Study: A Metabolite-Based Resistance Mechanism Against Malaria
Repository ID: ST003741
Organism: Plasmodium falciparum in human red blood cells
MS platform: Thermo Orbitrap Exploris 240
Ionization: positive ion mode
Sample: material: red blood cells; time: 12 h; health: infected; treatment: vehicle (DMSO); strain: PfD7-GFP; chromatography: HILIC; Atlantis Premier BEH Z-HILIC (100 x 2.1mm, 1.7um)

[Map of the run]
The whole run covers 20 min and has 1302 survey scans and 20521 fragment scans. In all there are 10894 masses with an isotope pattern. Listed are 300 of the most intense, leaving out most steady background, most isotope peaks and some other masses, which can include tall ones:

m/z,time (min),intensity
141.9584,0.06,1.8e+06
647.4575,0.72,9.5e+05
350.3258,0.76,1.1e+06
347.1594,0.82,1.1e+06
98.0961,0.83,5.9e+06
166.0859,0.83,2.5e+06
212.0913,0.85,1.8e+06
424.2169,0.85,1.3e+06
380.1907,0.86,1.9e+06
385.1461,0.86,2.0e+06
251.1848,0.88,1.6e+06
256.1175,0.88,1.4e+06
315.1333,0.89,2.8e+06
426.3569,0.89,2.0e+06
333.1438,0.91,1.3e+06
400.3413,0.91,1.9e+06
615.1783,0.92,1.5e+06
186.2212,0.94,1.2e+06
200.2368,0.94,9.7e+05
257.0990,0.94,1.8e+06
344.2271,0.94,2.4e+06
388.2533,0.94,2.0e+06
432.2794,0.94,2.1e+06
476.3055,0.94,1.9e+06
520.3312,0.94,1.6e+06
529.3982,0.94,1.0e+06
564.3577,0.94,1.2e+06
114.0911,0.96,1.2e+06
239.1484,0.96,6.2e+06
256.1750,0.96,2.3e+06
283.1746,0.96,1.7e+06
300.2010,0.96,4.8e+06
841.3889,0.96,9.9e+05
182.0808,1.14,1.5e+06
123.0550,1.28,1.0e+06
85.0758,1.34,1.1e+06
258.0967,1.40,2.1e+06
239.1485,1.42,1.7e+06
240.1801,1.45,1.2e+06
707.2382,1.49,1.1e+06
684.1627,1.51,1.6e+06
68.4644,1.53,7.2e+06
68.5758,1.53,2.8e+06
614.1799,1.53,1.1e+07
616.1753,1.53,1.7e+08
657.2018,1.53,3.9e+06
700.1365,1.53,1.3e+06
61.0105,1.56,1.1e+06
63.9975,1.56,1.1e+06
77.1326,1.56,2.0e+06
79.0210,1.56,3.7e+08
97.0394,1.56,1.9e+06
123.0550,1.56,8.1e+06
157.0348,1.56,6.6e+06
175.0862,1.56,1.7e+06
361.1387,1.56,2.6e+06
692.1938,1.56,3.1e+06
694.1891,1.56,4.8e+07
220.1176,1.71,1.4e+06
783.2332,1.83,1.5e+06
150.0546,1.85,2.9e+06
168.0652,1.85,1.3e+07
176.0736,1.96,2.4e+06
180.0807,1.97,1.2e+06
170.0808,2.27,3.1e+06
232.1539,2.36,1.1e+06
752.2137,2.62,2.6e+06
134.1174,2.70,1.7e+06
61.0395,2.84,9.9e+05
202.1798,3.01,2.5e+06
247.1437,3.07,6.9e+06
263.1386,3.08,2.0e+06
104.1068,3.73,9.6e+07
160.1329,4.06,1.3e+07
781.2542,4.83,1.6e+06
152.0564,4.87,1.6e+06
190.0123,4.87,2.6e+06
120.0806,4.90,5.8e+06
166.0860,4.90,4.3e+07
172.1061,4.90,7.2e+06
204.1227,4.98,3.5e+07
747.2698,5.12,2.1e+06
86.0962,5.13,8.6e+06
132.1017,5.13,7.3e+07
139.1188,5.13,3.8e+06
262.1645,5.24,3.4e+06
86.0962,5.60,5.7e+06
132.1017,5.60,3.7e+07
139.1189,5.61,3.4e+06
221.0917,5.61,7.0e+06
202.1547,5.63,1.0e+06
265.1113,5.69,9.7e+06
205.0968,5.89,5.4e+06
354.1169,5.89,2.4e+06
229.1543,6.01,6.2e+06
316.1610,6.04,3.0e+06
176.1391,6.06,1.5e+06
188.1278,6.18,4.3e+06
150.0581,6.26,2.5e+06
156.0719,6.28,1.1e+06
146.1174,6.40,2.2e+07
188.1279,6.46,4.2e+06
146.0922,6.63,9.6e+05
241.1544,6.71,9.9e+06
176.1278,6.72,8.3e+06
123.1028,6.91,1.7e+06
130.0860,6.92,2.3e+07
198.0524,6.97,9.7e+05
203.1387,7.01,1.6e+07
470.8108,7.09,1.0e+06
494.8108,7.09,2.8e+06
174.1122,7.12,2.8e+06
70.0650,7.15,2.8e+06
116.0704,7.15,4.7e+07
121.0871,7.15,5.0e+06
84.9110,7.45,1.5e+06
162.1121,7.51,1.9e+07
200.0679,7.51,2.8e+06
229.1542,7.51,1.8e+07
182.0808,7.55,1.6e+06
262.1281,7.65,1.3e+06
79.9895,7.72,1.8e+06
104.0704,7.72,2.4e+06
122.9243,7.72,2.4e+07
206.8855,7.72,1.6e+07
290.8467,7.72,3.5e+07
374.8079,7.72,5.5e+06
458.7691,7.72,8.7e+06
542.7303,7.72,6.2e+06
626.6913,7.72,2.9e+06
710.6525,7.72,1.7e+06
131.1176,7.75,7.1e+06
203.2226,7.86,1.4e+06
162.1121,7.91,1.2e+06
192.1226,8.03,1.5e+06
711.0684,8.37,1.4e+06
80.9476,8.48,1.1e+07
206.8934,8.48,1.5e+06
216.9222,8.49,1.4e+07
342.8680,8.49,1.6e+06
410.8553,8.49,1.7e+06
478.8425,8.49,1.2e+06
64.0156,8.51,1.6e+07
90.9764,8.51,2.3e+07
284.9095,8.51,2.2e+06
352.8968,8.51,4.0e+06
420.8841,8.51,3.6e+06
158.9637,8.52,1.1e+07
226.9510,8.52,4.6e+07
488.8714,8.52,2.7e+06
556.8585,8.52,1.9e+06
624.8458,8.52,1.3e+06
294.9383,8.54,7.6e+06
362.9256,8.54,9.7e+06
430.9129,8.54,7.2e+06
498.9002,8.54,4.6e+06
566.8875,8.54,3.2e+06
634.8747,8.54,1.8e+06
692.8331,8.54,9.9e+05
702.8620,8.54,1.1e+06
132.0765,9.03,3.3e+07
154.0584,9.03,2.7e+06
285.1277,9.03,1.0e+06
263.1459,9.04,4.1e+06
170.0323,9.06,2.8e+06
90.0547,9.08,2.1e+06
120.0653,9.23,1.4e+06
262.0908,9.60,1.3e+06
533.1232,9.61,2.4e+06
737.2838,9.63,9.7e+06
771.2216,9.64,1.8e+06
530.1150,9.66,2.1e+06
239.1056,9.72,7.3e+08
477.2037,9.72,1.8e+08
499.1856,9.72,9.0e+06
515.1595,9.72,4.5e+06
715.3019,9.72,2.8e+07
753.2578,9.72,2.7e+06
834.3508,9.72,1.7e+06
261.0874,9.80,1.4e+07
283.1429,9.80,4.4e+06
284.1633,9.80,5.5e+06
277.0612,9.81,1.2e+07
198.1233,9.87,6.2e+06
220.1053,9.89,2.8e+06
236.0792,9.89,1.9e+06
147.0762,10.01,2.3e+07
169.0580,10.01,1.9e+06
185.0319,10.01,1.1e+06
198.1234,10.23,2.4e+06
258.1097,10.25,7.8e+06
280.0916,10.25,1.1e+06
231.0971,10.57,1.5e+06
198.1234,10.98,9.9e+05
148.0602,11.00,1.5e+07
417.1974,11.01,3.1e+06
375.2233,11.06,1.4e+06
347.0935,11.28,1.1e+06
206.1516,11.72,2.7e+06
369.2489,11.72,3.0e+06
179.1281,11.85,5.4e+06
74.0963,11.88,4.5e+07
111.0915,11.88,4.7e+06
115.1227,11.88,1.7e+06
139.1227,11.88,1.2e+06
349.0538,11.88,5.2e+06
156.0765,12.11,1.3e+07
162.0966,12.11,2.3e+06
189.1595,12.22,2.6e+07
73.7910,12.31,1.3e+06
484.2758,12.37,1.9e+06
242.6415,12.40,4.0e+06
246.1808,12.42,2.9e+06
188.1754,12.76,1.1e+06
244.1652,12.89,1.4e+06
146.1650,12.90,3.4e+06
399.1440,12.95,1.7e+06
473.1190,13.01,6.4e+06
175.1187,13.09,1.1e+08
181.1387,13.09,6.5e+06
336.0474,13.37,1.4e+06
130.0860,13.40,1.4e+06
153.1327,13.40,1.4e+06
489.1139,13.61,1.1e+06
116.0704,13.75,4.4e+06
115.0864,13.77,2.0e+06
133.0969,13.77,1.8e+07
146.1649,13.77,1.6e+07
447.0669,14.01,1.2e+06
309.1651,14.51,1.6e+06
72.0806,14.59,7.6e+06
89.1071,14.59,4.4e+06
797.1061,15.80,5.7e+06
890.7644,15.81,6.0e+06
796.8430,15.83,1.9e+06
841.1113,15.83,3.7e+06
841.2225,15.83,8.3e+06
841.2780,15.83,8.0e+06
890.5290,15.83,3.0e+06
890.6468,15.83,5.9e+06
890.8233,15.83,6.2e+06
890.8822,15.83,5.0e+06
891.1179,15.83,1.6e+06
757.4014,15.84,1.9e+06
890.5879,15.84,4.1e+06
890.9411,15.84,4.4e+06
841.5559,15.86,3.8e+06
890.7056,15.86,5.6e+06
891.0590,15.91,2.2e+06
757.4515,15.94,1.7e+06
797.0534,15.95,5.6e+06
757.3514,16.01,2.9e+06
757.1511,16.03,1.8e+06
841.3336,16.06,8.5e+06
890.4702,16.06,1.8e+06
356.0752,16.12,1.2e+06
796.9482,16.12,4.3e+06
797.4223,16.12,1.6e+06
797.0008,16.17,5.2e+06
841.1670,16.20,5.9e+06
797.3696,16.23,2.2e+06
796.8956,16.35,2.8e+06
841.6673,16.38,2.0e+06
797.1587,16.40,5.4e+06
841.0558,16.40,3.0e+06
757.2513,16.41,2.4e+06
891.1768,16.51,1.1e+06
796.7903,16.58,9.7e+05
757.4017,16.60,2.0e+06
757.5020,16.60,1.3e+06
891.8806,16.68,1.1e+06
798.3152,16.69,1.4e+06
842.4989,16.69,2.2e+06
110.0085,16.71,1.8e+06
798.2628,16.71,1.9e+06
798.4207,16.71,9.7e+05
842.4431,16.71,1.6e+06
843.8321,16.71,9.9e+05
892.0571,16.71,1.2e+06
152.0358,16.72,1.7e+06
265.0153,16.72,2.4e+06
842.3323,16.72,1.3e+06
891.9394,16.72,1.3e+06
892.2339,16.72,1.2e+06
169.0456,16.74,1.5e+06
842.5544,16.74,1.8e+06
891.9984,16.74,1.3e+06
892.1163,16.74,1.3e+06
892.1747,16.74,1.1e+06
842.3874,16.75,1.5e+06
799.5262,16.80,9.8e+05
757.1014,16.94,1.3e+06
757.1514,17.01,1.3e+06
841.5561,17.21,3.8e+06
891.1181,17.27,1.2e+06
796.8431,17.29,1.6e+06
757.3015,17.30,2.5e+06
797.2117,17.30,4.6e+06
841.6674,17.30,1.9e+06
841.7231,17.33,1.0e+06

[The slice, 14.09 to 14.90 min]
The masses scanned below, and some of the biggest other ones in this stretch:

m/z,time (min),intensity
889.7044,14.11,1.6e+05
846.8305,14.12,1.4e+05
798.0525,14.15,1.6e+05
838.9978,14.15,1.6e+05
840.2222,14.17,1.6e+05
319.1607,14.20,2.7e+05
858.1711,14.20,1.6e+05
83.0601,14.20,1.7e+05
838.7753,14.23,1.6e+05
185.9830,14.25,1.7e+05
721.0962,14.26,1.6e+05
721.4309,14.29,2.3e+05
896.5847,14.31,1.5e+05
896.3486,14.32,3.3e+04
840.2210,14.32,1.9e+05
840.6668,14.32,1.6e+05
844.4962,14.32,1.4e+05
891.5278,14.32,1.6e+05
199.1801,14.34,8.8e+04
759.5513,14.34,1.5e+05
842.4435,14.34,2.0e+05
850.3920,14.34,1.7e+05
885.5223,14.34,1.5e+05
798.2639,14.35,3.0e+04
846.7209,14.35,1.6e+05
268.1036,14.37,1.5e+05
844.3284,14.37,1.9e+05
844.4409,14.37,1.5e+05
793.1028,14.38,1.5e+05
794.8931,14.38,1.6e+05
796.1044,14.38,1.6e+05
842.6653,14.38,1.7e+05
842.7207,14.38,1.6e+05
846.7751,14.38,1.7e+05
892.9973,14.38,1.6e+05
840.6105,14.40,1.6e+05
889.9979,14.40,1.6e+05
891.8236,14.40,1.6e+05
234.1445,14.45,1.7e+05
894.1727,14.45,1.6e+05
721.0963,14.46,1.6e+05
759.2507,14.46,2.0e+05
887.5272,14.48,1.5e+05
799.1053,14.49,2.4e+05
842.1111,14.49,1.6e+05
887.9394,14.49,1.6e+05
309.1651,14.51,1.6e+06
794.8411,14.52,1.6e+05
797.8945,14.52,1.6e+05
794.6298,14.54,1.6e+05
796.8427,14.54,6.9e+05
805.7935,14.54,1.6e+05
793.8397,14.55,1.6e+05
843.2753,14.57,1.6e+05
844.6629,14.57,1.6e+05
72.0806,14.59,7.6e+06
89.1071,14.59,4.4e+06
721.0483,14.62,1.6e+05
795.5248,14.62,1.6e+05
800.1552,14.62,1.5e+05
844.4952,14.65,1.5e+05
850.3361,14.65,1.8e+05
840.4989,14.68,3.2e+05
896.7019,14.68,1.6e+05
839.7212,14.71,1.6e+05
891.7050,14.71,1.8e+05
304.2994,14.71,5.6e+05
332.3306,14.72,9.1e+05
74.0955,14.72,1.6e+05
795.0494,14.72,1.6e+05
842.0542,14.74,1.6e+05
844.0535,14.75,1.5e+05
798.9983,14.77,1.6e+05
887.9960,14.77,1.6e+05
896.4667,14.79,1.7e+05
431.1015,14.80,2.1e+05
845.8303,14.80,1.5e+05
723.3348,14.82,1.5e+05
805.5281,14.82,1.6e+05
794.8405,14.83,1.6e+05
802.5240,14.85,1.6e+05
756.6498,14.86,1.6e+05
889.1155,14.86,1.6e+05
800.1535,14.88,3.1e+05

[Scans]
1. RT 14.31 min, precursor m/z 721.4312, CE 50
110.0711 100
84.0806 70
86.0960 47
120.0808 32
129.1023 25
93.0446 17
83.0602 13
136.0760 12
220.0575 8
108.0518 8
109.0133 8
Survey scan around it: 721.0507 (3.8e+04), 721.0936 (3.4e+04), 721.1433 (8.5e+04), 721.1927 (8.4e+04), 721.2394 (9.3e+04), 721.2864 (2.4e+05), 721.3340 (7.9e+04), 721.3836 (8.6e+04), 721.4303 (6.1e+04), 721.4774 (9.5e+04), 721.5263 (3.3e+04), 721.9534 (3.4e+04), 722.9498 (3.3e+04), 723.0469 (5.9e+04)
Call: Fragments with one fitting formula: 136.0760 C8H10NO+, 129.1023 C6H13N2O+, 120.0808 C8H10N+, 110.0711 C5H8N3+, 93.0446 C5H5N2+, 86.0960 C5H12N+, 84.0806 C5H10N+, 83.0602 C4H7N2+. The spectrum may be mixed.

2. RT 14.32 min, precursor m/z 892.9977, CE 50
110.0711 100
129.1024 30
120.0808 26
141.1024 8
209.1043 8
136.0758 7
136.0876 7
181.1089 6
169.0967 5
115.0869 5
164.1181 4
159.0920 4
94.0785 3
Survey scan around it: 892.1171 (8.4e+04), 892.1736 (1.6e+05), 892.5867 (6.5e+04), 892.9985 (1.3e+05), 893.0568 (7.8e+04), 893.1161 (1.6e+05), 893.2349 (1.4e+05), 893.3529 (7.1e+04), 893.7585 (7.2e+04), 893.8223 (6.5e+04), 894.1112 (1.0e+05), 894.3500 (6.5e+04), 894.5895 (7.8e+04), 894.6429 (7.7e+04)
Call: Fragments with one fitting formula: 169.0967 C8H13N2O2+, 141.1024 C7H13N2O+, 136.0758 C8H10NO+, 129.1024 C6H13N2O+, 120.0808 C8H10N+, 110.0711 C5H8N3+. The spectrum may be mixed.

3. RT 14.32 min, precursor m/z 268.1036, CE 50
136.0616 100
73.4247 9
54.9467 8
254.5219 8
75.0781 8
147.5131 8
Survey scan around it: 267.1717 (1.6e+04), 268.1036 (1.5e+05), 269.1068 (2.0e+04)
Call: The ion is C10H14N5O4+. Estimated probability 0.97.
Candidates for C10H13N5O4 [M+H]+, with the chance of each: 2-(hydroxymethyl)-5-(2-imino-1H-purin-9-yl)oxolane-3,4-diol, N=c1nc2c(c[nH]1)ncn2C1OC(CO)C(O)C1O (0.15); Adenosine, Nc1ncnc2c1ncn2C1OC(CO)C(O)C1O (0.06); 2-(6-aminopurin-9-yl)oxane-3,4,5-triol, Nc1ncnc2c1ncn2C1OCC(O)C(O)C1O (0.04); none of these (0.75)
Fragment ions: 136.0616 C5H6N5+

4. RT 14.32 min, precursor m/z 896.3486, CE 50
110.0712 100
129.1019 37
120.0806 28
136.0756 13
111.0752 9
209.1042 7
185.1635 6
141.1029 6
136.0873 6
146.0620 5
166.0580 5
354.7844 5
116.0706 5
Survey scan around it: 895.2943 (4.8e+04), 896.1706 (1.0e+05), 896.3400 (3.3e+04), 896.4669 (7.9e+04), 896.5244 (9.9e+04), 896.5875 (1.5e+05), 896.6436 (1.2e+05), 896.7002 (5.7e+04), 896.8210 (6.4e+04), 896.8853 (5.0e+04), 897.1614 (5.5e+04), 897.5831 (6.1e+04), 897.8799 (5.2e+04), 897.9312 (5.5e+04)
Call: Fragments with one fitting formula: 136.0756 C8H10NO+, 129.1019 C6H13N2O+, 120.0806 C8H10N+, 116.0706 C5H10NO2+, 110.0712 C5H8N3+. The spectrum may be mixed.

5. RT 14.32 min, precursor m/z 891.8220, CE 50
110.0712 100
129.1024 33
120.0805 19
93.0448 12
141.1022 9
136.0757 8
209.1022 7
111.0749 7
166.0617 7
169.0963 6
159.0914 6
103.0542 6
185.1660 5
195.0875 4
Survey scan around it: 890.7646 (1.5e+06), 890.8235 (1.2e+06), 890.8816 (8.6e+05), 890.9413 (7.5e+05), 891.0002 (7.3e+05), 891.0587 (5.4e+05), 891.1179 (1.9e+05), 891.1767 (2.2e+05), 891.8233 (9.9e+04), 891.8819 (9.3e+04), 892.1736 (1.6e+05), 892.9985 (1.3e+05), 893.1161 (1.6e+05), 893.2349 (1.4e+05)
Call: Fragments with one fitting formula: 159.0914 C10H11N2+, 141.1022 C7H13N2O+, 136.0757 C8H10NO+, 129.1024 C6H13N2O+, 120.0805 C8H10N+, 110.0712 C5H8N3+, 103.0542 C8H7+, 93.0448 C5H5N2+. The spectrum may be mixed.

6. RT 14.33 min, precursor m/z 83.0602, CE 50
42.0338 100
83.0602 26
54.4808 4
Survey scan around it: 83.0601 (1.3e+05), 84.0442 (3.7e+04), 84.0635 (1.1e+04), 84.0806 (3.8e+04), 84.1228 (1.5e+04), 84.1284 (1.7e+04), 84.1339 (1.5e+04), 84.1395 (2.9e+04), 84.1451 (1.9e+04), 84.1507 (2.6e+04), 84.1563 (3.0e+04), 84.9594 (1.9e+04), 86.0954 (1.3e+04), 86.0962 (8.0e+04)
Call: The ion is C4H7N2+. A better scan would help confirm this. Estimated probability 0.98.
Fragment ions: 42.0338 C2H4N+ (C2H3N lost); 83.0602 C4H7N2+ (precursor)

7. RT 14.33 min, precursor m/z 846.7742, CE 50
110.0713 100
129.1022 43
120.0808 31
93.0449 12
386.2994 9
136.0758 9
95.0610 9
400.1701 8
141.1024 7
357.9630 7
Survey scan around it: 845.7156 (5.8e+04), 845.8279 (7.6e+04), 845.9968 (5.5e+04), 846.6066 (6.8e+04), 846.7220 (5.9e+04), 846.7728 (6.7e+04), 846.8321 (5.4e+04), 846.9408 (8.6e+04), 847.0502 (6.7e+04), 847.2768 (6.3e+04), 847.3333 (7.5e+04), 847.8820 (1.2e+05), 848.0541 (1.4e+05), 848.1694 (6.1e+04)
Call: Fragments with one fitting formula: 141.1024 C7H13N2O+, 136.0758 C8H10NO+, 129.1022 C6H13N2O+, 120.0808 C8H10N+, 110.0713 C5H8N3+, 93.0449 C5H5N2+. The spectrum may be mixed.

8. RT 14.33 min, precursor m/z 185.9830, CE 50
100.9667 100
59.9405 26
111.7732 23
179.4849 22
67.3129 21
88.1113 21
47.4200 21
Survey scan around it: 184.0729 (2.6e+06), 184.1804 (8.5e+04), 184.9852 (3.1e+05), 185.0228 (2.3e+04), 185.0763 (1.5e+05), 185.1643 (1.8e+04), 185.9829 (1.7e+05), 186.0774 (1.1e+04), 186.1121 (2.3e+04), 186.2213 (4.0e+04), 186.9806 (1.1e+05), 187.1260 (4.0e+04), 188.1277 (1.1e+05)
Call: Reads as inorganic or metal-containing ion. A better scan would help confirm this. Estimated probability 0.78.

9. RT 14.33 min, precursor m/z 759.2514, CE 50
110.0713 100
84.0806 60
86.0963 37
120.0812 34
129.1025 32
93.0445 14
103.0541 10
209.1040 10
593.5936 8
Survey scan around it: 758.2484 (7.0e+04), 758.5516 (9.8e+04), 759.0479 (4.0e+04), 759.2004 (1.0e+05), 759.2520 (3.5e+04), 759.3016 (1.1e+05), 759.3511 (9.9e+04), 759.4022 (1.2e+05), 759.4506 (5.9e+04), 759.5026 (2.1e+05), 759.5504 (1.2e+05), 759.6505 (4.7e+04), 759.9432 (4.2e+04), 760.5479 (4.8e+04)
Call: Fragments with one fitting formula: 129.1025 C6H13N2O+, 110.0713 C5H8N3+, 103.0541 C8H7+, 93.0445 C5H5N2+, 86.0963 C5H12N+, 84.0806 C5H10N+. The spectrum may be mixed.

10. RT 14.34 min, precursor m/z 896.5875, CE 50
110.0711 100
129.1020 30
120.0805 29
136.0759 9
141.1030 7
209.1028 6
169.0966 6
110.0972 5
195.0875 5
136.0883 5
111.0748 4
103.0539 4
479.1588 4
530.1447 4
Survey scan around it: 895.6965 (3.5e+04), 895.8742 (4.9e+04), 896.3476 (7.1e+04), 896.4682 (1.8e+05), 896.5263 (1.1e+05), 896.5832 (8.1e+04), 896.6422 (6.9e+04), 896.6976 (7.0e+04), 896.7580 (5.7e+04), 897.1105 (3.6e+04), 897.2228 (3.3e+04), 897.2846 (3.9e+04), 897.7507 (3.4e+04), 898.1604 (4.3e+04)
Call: Fragments with one fitting formula: 169.0966 C8H13N2O2+, 136.0759 C8H10NO+, 129.1020 C6H13N2O+, 120.0805 C8H10N+, 110.0711 C5H8N3+. The spectrum may be mixed.

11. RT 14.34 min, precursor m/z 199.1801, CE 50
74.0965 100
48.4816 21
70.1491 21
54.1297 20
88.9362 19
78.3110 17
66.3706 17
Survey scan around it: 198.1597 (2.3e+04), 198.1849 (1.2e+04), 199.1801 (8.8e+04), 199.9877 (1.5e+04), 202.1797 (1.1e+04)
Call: The ion is C11H23N2O+. A better scan would help confirm this. Much of the strong signal is not assigned to this ion.

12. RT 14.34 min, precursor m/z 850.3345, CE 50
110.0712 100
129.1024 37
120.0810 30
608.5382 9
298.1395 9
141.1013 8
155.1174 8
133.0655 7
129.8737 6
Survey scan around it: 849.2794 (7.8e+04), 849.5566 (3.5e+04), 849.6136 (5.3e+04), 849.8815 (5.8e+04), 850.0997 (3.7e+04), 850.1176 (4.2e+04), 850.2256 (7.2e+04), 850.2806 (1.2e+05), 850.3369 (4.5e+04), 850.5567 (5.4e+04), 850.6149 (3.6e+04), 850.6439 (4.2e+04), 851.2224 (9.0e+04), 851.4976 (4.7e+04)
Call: Fragments with one fitting formula: 155.1174 C8H15N2O+, 129.1024 C6H13N2O+, 120.0810 C8H10N+, 110.0712 C5H8N3+. The spectrum may be mixed.

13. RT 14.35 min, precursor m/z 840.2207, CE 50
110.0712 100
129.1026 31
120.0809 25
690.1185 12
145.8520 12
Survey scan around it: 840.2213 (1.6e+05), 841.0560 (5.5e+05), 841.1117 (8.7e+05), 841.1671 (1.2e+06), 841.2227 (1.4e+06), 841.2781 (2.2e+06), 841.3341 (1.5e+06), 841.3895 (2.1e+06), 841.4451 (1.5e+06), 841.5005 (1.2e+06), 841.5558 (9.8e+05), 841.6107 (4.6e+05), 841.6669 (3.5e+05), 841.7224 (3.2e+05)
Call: Fragments with one fitting formula: 129.1026 C6H13N2O+, 120.0809 C8H10N+, 110.0712 C5H8N3+. The spectrum may be mixed.

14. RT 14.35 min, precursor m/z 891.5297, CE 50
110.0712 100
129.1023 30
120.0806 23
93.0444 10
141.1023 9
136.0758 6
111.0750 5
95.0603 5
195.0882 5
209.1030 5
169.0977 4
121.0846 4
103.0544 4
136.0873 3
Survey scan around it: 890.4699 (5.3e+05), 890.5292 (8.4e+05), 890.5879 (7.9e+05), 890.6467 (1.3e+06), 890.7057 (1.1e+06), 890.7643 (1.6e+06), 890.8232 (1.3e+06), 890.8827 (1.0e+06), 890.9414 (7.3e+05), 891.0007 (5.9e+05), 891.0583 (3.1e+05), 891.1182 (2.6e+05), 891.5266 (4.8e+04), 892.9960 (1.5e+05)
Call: Fragments with one fitting formula: 141.1023 C7H13N2O+, 136.0758 C8H10NO+, 129.1023 C6H13N2O+, 120.0806 C8H10N+, 110.0712 C5H8N3+, 95.0603 C5H7N2+, 93.0444 C5H5N2+. The spectrum may be mixed.

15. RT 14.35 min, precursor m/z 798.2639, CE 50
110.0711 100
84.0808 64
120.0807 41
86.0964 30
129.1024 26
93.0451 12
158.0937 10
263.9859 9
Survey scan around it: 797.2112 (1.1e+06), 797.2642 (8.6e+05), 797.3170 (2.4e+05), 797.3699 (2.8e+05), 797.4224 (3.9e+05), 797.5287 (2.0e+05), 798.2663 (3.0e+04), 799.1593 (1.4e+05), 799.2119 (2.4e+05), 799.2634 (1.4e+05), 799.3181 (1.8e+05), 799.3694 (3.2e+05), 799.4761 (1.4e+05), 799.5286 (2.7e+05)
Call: Fragments with one fitting formula: 129.1024 C6H13N2O+, 120.0807 C8H10N+, 110.0711 C5H8N3+, 86.0964 C5H12N+, 84.0808 C5H10N+. The spectrum may be mixed.

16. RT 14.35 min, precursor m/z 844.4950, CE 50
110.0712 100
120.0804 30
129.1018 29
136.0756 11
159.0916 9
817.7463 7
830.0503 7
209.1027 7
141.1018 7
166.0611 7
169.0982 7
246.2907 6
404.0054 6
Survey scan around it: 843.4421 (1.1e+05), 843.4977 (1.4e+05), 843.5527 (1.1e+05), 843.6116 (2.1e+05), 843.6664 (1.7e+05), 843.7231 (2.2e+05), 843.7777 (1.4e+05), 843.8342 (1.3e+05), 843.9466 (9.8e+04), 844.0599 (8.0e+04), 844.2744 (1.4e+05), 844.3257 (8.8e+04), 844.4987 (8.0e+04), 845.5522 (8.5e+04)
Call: Ion formula probably C46H66N7O8+. A better scan would help confirm this. Estimated probability 0.70. The spectrum may be mixed.
Fragment ions: 110.0712 C5H8N3+; 120.0804 C8H10N+; 129.1018 C6H13N2O+; 136.0756 C8H10NO+; 141.1018 C7H13N2O+; 159.0916 C10H11N2+; 166.0611 C7H8N3O2+

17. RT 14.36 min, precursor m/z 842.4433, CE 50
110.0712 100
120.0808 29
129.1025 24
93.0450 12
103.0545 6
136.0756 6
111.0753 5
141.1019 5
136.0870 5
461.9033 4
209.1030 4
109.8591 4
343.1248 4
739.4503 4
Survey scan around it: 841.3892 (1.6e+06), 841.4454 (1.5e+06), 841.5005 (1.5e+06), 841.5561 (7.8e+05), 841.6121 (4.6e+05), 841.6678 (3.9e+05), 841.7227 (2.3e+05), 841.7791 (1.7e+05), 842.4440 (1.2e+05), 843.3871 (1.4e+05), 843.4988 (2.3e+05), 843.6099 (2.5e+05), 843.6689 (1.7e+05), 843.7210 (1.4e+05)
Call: Fragments with one fitting formula: 136.0756 C8H10NO+, 129.1025 C6H13N2O+, 120.0808 C8H10N+, 110.0712 C5H8N3+, 103.0545 C8H7+, 93.0450 C5H5N2+. The spectrum may be mixed.

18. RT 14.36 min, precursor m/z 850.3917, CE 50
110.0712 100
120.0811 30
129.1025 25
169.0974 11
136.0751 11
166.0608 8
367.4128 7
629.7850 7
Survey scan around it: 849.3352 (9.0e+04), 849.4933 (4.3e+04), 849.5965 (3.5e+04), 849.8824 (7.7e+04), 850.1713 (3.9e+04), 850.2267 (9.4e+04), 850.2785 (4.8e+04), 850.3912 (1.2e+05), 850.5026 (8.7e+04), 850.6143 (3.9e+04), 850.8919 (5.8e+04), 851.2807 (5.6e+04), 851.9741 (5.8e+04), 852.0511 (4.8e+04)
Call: Fragments with one fitting formula: 169.0974 C8H13N2O2+, 129.1025 C6H13N2O+, 120.0811 C8H10N+, 110.0712 C5H8N3+. The spectrum may be mixed.

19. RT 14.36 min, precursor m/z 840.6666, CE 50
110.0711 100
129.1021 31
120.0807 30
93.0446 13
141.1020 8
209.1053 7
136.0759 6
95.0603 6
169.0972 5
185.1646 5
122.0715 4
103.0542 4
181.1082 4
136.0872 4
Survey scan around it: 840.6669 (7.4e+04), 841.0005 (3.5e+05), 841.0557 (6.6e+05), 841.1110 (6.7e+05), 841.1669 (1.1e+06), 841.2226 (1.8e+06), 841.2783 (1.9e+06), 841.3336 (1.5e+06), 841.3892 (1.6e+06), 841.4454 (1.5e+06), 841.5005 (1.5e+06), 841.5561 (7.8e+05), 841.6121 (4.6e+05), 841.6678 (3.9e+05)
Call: Fragments with one fitting formula: 169.0972 C8H13N2O2+, 141.1020 C7H13N2O+, 136.0759 C8H10NO+, 129.1021 C6H13N2O+, 120.0807 C8H10N+, 110.0711 C5H8N3+, 95.0603 C5H7N2+, 93.0446 C5H5N2+. The spectrum may be mixed.

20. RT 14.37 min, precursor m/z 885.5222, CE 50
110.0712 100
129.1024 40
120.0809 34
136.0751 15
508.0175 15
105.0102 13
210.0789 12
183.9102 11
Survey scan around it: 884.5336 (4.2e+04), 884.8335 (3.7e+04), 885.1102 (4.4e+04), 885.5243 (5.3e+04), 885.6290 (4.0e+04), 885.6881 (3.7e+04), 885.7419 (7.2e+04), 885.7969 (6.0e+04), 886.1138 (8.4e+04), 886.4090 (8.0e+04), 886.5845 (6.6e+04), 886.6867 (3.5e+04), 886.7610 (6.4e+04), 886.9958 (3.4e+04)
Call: Ion formula probably C48H69N8O8+. This ion alone may not settle the call. Estimated probability 0.65. The spectrum may be mixed.
Fragment ions: 110.0712 C5H8N3+; 120.0809 C8H10N+; 129.1024 C6H13N2O+; 136.0751 C8H10NO+; 210.0789 C13H10N2O+•

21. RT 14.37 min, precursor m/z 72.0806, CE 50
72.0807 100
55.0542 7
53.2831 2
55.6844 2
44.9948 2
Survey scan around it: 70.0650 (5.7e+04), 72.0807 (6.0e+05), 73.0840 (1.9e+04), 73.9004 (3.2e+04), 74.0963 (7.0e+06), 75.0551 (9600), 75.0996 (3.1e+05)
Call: The ion is C4H10N+. A better scan would help confirm this. Estimated probability 0.98.
Fragment ions: 55.0542 C4H7+ (NH3 lost); 72.0807 C4H10N+ (precursor)

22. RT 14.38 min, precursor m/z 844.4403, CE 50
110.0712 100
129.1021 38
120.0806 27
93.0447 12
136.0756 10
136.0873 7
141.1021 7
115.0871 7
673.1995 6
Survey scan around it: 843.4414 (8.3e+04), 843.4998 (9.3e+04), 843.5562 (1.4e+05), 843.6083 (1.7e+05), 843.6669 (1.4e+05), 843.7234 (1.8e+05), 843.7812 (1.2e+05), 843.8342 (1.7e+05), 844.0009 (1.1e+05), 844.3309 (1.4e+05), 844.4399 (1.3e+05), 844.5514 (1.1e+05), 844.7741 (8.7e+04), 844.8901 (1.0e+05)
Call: Ion formula probably C37H58N13O10+. A better scan would help confirm this. Estimated probability 0.71. The spectrum may be mixed.
Fragment ions: 93.0447 C5H5N2+; 110.0712 C5H8N3+; 115.0871 C5H11N2O+; 120.0806 C8H10N+; 129.1021 C6H13N2O+; 136.0756 C8H10NO+; 136.0873 C7H10N3+; 141.1021 C7H13N2O+

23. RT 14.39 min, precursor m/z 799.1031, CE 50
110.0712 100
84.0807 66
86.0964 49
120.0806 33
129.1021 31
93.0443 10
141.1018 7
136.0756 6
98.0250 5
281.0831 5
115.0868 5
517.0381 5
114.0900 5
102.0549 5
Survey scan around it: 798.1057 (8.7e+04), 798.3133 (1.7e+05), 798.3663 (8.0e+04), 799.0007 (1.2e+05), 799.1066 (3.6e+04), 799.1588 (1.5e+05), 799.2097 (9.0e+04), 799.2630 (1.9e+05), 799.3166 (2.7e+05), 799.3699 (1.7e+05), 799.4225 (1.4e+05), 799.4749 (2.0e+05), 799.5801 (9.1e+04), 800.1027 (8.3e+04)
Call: Fragments with one fitting formula: 141.1018 C7H13N2O+, 136.0756 C8H10NO+, 129.1021 C6H13N2O+, 120.0806 C8H10N+, 115.0868 C5H11N2O+, 110.0712 C5H8N3+, 93.0443 C5H5N2+, 86.0964 C5H12N+, 84.0807 C5H10N+. The spectrum may be mixed.

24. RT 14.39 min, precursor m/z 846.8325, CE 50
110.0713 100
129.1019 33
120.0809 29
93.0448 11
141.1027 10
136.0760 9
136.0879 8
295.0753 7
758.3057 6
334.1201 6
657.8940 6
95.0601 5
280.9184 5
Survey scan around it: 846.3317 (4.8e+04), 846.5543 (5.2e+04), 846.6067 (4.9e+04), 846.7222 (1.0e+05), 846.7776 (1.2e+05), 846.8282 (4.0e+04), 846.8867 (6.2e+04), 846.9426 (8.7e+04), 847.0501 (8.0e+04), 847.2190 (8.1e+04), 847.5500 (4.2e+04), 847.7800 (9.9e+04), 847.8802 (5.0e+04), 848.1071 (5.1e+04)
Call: Fragments with one fitting formula: 136.0760 C8H10NO+, 129.1019 C6H13N2O+, 120.0809 C8H10N+, 110.0713 C5H8N3+, 95.0601 C5H7N2+, 93.0448 C5H5N2+. The spectrum may be mixed.

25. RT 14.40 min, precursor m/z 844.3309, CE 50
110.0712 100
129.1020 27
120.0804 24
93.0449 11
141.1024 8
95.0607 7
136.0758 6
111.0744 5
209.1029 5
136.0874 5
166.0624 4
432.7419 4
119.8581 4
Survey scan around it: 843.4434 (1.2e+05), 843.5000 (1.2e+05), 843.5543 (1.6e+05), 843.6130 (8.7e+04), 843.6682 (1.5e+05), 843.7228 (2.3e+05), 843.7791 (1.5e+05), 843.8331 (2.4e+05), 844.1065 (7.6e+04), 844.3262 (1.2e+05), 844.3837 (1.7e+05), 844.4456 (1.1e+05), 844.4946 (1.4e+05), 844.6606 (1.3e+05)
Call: Fragments with one fitting formula: 141.1024 C7H13N2O+, 136.0758 C8H10NO+, 129.1020 C6H13N2O+, 120.0804 C8H10N+, 110.0712 C5H8N3+, 95.0607 C5H7N2+, 93.0449 C5H5N2+. The spectrum may be mixed.

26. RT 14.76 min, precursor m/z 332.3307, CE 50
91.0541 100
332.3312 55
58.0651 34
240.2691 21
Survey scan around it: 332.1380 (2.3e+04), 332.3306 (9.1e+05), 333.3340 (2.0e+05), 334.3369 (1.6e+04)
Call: Benzyl-dimethyl-tetradecylammonium, CCCCCCCCCCCCCC[N+](C)(C)Cc1ccccc1 or a close isomer (C23H42N, [M]+). Estimated probability 0.96. Likely class: Benzene and substituted derivatives.
Fragment ions: 58.0651 C3H8N+; 91.0541 C7H7+; 240.2691 C16H34N+ (C7H8 lost); 332.3312 C23H42N+ (precursor)

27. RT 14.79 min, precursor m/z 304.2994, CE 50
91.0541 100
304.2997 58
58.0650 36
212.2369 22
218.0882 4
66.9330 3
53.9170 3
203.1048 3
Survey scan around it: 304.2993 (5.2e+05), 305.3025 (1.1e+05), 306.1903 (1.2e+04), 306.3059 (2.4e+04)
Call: The ion is C21H38N+. Estimated probability 1.00. Likely class: Benzene and substituted derivatives.
Fragment ions: 58.0650 C3H8N+; 91.0541 C7H7+; 212.2369 C14H30N+ (C7H8 lost); 304.2997 C21H38N+ (precursor)

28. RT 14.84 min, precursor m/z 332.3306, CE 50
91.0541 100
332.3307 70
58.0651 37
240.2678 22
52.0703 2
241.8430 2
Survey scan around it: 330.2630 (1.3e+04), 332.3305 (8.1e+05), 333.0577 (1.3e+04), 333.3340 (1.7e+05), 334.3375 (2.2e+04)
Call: The ion is C23H42N+. Estimated probability 1.00. Likely class: Benzene and substituted derivatives.
Fragment ions: 58.0651 C3H8N+; 91.0541 C7H7+; 240.2678 C16H34N+ (C7H8 lost); 332.3307 C23H42N+ (precursor)

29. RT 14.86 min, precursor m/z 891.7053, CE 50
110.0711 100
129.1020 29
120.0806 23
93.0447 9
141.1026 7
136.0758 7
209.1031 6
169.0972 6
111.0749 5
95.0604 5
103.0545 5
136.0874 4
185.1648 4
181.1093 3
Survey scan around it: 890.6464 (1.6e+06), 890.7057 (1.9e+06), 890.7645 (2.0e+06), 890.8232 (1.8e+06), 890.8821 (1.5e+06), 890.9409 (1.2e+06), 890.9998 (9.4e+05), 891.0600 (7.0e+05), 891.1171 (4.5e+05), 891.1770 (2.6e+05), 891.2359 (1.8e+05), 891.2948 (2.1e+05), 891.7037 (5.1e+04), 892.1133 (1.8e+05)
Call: Fragments with one fitting formula: 169.0972 C8H13N2O2+, 141.1026 C7H13N2O+, 136.0758 C8H10NO+, 129.1020 C6H13N2O+, 120.0806 C8H10N+, 110.0711 C5H8N3+, 95.0604 C5H7N2+, 93.0447 C5H5N2+. The spectrum may be mixed.

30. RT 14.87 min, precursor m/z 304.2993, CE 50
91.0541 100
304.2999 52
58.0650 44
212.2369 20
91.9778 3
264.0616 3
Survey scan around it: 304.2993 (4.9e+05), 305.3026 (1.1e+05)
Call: Benzododecinium, CCCCCCCCCCCC[N+](C)(C)Cc1ccccc1 or a close isomer (C21H38N, [M]+). Estimated probability 0.97. Likely class: Benzene and substituted derivatives.
Fragment ions: 58.0650 C3H8N+; 91.0541 C7H7+; 212.2369 C14H30N+ (C7H8 lost); 304.2999 C21H38N+ (precursor)

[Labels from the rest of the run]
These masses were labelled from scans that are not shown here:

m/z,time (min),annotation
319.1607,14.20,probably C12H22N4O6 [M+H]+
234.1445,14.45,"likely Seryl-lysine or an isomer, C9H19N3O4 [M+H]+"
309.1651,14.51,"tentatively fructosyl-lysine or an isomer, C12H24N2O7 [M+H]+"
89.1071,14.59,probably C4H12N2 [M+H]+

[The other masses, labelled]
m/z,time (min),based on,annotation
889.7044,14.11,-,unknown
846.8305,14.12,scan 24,unknown
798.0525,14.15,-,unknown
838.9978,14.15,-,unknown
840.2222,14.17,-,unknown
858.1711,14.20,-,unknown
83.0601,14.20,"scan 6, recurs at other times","probably C4H7N2+ (perhaps background, or a peak's tail)"
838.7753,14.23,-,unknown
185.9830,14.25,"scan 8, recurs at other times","probably an inorganic or metal-containing ion (perhaps background, or a peak's tail)"
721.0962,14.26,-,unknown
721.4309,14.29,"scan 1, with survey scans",probably an isotope peak of 721.0962
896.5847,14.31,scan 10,unknown
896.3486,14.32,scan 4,unknown
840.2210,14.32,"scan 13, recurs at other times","unknown (perhaps background, or a peak's tail)"
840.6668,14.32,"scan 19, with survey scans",probably an isotope peak of 840.3325
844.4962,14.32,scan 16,tentatively C46H66N7O8+ (the spectrum may be mixed)
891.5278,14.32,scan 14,unknown
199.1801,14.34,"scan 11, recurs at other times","probably C11H23N2O+ (the spectrum may be mixed) (perhaps background, or a peak's tail)"
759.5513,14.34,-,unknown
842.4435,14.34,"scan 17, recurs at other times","unknown (perhaps background, or a peak's tail)"
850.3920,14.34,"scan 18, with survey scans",probably an isotope peak of 850.0571
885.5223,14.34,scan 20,tentatively C48H69N8O8+ (the spectrum may be mixed)
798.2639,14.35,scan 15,unknown
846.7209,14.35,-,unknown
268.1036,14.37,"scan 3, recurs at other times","C10H14N5O4+ (perhaps background, or a peak's tail)"
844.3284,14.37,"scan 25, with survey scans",probably an isotope peak of 843.9997
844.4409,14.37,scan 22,tentatively C37H58N13O10+ (the spectrum may be mixed)
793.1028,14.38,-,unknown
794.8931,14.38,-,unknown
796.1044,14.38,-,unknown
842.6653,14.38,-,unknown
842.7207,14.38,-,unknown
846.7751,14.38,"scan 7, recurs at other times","unknown (perhaps background, or a peak's tail)"
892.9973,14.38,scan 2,unknown
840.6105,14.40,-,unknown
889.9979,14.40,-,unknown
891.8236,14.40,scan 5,unknown
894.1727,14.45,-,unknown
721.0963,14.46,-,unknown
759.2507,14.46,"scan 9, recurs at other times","unknown (perhaps background, or a peak's tail)"
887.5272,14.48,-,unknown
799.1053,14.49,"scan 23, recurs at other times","unknown (perhaps background, or a peak's tail)"
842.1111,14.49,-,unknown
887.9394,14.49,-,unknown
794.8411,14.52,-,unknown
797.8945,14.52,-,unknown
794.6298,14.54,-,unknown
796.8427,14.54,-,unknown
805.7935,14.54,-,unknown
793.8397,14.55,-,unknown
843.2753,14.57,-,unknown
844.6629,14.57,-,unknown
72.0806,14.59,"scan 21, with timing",probably [M+H-NH3]+ of the molecule that gives 89.1071 (C4H12N2)
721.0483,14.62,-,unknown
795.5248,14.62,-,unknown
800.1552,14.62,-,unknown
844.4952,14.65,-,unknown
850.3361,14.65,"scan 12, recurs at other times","unknown (perhaps background, or a peak's tail)"
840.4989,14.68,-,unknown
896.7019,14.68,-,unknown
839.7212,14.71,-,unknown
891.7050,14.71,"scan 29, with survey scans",probably an isotope peak of 889.7036
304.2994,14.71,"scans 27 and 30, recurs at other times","Benzododecinium or an isomer, C21H38N [M]+, usually a lab contaminant (perhaps background, or a peak's tail)"
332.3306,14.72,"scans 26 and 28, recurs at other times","Benzyl-dimethyl-tetradecylammonium or an isomer, C23H42N [M]+, usually a lab contaminant (perhaps background, or a peak's tail)"
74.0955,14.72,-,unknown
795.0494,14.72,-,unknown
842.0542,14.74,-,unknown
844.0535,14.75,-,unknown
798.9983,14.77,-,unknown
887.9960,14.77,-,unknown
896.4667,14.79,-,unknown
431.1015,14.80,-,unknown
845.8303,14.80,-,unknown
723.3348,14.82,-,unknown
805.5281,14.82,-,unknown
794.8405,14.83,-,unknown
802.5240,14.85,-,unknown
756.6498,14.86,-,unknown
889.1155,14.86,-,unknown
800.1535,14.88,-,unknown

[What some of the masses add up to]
- At 14.59 min, 2 masses probably come from one molecule, C4H12N2: 89.1071 [M+H]+ and 72.0806 [M+H-NH3]+.